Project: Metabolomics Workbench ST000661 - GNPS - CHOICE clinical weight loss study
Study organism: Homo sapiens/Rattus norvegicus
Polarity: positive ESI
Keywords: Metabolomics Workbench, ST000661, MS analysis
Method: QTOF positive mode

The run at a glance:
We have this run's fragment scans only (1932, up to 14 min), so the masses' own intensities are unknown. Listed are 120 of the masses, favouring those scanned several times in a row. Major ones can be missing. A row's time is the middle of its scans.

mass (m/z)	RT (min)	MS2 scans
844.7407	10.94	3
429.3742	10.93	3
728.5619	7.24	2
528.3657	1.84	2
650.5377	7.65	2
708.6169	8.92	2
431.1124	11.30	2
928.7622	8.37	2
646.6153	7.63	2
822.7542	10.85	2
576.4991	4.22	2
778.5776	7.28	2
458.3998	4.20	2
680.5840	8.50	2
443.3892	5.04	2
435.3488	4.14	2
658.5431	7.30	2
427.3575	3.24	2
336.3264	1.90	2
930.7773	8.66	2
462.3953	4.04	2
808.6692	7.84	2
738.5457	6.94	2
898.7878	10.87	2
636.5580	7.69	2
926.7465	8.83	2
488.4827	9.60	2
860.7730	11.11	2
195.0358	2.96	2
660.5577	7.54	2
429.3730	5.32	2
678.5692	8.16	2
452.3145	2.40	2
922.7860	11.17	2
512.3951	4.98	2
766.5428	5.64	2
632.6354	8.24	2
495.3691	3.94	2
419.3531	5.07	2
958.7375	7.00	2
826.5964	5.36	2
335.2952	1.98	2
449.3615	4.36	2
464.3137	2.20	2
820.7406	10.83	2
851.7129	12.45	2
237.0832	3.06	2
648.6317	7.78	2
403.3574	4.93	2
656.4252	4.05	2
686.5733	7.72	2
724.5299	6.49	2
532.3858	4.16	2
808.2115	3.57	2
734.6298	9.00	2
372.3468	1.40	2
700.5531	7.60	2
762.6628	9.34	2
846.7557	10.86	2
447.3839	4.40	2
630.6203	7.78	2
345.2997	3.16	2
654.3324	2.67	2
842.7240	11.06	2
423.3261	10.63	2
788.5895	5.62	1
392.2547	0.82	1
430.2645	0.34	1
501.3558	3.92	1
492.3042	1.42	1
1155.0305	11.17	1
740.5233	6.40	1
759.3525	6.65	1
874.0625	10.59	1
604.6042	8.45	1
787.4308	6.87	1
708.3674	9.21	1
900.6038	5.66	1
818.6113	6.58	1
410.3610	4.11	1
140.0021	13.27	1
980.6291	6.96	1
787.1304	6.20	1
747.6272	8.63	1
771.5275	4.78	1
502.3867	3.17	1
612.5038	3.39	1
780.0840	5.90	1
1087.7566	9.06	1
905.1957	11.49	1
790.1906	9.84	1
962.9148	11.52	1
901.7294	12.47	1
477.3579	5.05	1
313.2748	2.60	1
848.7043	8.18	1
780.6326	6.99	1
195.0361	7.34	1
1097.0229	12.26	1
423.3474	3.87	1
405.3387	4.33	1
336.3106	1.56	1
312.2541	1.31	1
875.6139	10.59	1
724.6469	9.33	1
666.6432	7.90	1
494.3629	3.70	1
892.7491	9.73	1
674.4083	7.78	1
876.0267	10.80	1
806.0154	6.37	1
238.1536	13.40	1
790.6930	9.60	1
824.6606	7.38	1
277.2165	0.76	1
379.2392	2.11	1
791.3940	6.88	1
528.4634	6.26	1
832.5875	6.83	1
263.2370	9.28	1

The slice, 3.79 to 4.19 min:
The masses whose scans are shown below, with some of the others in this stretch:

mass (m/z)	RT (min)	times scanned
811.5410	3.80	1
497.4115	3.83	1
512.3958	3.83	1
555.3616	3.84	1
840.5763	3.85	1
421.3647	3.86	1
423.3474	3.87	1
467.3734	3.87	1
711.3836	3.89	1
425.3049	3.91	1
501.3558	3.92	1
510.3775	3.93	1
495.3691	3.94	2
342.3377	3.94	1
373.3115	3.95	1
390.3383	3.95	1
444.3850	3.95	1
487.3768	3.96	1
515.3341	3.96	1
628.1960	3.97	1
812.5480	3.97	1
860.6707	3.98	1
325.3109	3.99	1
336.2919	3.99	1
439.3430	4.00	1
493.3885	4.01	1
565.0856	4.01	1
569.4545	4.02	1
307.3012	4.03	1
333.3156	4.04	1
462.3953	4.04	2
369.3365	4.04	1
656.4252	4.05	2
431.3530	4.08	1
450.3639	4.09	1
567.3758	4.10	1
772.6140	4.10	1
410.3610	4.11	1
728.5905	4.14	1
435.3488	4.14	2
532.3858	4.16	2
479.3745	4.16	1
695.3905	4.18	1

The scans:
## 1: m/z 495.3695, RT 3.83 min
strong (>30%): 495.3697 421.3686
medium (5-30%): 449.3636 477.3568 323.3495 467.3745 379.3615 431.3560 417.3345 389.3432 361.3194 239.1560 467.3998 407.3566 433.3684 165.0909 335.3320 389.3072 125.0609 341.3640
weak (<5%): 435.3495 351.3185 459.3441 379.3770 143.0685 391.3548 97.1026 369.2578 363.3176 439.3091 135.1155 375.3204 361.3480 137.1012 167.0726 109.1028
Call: Ion formula C29H51O6+; adduct and structure open. Confidence 0.94.
Annotated peaks: 495.3697 C29H51O6+ precursor; 477.3568 C29H49O5+; 467.3745 C28H51O5+; 449.3636 C28H49O4+; 435.3495 C27H47O4+; 433.3684 C28H49O3+; 421.3686 C27H49O3+; 389.3432 C26H45O2+; 389.3072 C25H41O3+; 361.3480 C25H45O+; 335.3320 C23H43O+; 165.0909 C10H13O2+; 125.0609 C7H9O2+
Possible structures for C29H50O6 [M+H]+ (probability): 0.07 28-homobrassinolide, CCC(C(C)C)C(O)C(O)C(C)C1CCC2C3COC(=O)C4CC(O)C(O)CC4(C)C3CCC12C; 0.05 CCC(C(C)C)C(O)C(O)C(C)C1CCC2C3CC(=O)C4(O)CC(O)C(O)CC4(C)C3CCC12C; 0.88 something else

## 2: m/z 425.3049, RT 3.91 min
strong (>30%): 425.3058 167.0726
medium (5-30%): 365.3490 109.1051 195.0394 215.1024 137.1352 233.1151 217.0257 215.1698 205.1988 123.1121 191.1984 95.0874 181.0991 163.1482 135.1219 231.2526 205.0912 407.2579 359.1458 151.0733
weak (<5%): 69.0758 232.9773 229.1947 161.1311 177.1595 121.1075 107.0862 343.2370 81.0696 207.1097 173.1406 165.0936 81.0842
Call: Tentative composition C28H41O3+. A better scan would help confirm this.

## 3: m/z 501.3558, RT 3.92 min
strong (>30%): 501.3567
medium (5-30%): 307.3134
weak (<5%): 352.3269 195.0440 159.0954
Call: Tentative composition C29H50NaO5+. This ion alone may not settle the call.

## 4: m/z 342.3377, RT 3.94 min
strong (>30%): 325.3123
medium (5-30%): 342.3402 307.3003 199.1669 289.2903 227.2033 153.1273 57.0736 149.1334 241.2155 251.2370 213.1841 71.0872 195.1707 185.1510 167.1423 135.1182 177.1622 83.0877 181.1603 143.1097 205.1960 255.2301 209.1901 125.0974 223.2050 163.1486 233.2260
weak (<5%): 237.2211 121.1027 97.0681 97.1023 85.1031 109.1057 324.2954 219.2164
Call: Ion formula C21H44NO2+; adduct and structure open. A better scan would help confirm this. Confidence 0.95.
Annotated peaks: 342.3402 C21H44NO2+ precursor; 325.3123 C21H41O2+; 307.3003 C21H39O+; 289.2903 C21H37+; 163.1486 C12H19+; 153.1273 C10H17O+; 149.1334 C11H17+; 125.0974 C8H13O+; 97.1023 C7H13+

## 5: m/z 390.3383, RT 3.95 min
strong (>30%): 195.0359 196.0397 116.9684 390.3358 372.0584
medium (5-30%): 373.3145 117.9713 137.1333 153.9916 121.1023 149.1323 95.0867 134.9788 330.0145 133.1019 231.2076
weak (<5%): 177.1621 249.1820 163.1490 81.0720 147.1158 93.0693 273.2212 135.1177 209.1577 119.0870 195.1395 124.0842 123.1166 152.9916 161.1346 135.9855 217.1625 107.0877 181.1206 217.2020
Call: Tentative composition C25H44NO2+. Some main peaks are unassigned, so the spectrum may be mixed.

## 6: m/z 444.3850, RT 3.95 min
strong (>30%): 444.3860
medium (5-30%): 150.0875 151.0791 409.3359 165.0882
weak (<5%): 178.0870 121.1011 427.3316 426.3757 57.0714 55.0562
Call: Tentative composition C29H50NO2+.

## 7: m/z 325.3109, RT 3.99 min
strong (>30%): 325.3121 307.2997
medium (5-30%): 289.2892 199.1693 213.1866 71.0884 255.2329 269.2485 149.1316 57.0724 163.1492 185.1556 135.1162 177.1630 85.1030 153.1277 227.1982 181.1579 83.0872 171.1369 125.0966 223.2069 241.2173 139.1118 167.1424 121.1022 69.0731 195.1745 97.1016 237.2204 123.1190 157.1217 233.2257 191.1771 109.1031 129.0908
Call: A weak lead: FA 21:1, C21H40O2, [M+H]+. Confidence 0.56.
Annotated peaks: 325.3121 C21H41O2+ precursor; 307.2997 C21H39O+; 289.2892 C21H37+; 269.2485 C17H33O2+; 255.2329 C16H31O2+; 241.2173 C15H29O2+; 223.2069 C15H27O+; 213.1866 C13H25O2+; 199.1693 C12H23O2+; 195.1745 C13H23O+; 163.1492 C12H19+; 153.1277 C10H17O+; 139.1118 C9H15O+; 135.1162 C10H15+; 129.0908 C7H13O2+; 125.0966 C8H13O+; 121.1022 C9H13+; 97.1016 C7H13+

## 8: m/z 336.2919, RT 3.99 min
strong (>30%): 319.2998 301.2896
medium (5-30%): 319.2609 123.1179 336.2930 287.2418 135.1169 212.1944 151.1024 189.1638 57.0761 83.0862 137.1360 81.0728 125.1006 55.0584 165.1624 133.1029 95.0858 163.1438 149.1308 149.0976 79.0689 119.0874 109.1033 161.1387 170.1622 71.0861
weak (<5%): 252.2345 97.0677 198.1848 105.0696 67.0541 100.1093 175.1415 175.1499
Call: Ion formula C21H38NO2+; adduct and structure open. A better scan would help confirm this.

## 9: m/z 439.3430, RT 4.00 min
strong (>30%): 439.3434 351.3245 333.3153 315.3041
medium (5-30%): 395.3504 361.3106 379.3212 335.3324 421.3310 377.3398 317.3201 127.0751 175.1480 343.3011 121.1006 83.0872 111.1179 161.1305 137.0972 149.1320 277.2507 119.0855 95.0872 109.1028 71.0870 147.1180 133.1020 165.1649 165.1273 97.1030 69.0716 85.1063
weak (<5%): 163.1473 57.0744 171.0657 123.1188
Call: Likely formula C26H46O5 ([M+H]+, ion C26H47O5+). Confidence 0.92.
Annotated peaks: 439.3434 C26H47O5+ precursor; 421.3310 C26H45O4+; 379.3212 C24H43O3+; 361.3106 C24H41O2+; 343.3011 C24H39O+; 335.3324 C23H43O+; 333.3153 C23H41O+; 317.3201 C23H41+; 315.3041 C23H39+; 175.1480 C13H19+; 171.0657 C8H11O4+; 165.1649 C12H21+; 165.1273 C11H17O+; 149.1320 C11H17+; 147.1180 C11H15+; 137.0972 C9H13O+; 133.1020 C10H13+; 127.0751 C7H11O2+; 121.1006 C9H13+; 119.0855 C9H11+; 111.1179 C8H15+
Possible structures for C26H46O5 [M+H]+ (probability): 0.46 CCCCCCCCCCCCCCCCCC=C1CC(CO)(COC(C)=O)OC1=O; 0.54 something else

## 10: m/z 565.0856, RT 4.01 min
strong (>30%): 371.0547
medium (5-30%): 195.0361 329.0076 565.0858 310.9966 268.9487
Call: Ranked ion formulas (unconfirmed): C27H22N2O8PS+, score 0.09.

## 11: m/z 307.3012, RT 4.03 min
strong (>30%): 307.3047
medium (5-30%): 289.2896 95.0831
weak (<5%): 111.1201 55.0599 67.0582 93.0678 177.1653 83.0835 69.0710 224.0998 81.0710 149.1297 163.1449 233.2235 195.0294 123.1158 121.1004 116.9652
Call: Appears at about the same time as scan 7, and the two masses fit one molecule, C21H40O2, as [M+H]+ there and [M+H-H2O]+ here. Without that clue: Neutral losses: H2O to 289.2896.

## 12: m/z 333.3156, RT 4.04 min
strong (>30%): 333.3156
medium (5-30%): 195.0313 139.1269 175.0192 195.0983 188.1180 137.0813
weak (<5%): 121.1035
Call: Tentative composition C23H41O+. This ion alone may not settle the call.

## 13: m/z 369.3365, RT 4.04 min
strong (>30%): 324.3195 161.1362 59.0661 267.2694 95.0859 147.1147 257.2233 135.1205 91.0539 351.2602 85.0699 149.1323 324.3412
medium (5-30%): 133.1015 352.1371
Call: By mass alone: 149.1323 C11H17+, 133.1015 C10H13+, 95.0859 C7H11+, 91.0539 C7H7+. Possible markers: 91.0539 (benzyl or tropylium).

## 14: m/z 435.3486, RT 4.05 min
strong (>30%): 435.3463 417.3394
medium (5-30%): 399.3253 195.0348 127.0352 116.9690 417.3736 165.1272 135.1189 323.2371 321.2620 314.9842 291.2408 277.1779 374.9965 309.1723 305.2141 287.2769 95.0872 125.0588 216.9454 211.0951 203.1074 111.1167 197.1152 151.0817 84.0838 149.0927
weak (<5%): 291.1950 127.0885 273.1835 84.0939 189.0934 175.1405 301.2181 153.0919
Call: Ion formula C27H47O4+; adduct and structure open.

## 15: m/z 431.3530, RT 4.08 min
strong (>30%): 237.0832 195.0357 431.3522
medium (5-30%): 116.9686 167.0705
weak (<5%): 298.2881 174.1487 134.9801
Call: Tentative composition C28H47O3+. This ion alone may not settle the call. Some main peaks are unassigned, so the spectrum may be mixed.

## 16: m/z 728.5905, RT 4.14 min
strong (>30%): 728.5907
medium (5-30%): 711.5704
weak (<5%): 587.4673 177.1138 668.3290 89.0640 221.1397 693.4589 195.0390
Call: Tentative composition C38H82NO11+. A better scan would help confirm this.

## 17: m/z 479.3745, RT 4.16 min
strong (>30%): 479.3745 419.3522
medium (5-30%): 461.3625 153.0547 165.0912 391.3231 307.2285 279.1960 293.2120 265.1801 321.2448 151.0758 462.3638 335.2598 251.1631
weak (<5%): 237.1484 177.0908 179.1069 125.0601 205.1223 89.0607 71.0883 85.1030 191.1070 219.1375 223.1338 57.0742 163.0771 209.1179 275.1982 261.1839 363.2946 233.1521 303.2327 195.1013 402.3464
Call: Likely formula C29H50O5 ([M+H]+, ion C29H51O5+). Confidence 0.84.
Annotated peaks: 479.3745 C29H51O5+ precursor; 461.3625 C29H49O4+; 419.3522 C27H47O3+; 391.3231 C25H43O3+; 335.2598 C21H35O3+; 321.2448 C20H33O3+; 307.2285 C19H31O3+; 293.2120 C18H29O3+; 279.1960 C17H27O3+; 265.1801 C16H25O3+; 237.1484 C14H21O3+; 223.1338 C13H19O3+; 219.1375 C14H19O2+; 209.1179 C12H17O3+; 205.1223 C13H17O2+; 191.1070 C12H15O2+; 179.1069 C11H15O2+; 177.0908 C11H13O2+; 165.0912 C10H13O2+; 153.0547 C8H9O3+; 151.0758 C9H11O2+; 125.0601 C7H9O2+

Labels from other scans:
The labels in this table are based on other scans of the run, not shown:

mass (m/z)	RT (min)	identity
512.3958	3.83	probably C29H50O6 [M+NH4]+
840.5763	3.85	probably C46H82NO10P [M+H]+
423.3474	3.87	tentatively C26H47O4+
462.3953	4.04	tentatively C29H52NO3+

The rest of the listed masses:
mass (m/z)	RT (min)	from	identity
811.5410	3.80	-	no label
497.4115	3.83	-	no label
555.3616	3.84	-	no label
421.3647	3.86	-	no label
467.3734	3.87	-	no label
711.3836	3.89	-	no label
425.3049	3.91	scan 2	tentatively C28H41O3+
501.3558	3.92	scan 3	tentatively C29H50NaO5+
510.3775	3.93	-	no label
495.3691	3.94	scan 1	C29H51O6+
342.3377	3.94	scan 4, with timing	probably [M+NH4]+ of the molecule that gives 325.3109 (tentatively FA 21:1)
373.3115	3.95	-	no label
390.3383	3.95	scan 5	tentatively C25H44NO2+ (the spectrum may be mixed)
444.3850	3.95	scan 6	tentatively C29H50NO2+
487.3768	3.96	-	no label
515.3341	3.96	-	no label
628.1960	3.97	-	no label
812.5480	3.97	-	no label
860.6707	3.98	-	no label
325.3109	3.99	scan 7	tentatively FA 21:1, C21H40O2 [M+H]+
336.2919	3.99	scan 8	probably C21H38NO2+
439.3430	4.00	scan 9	probably C26H46O5 [M+H]+
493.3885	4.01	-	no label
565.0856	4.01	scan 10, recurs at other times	no label (perhaps background, or a peak's tail)
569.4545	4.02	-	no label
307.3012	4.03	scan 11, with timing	probably [M+H-H2O]+ of the molecule that gives 325.3109 (tentatively FA 21:1)
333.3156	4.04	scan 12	tentatively C23H41O+
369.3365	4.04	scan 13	no label
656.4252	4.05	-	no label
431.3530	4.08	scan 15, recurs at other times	tentatively C28H47O3+ (the spectrum may be mixed) (perhaps background, or a peak's tail)
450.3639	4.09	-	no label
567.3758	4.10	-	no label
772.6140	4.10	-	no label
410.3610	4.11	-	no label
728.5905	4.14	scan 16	tentatively C38H82NO11+
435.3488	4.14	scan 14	probably C27H47O4+
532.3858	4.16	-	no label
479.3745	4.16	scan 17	probably C29H50O5 [M+H]+
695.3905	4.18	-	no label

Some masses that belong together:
- At 3.99 min, 3 masses probably come from one molecule, tentatively FA 21:1 (C21H40O2): 325.3109 [M+H]+, 342.3377 [M+NH4]+ and 307.3012 [M+H-H2O]+.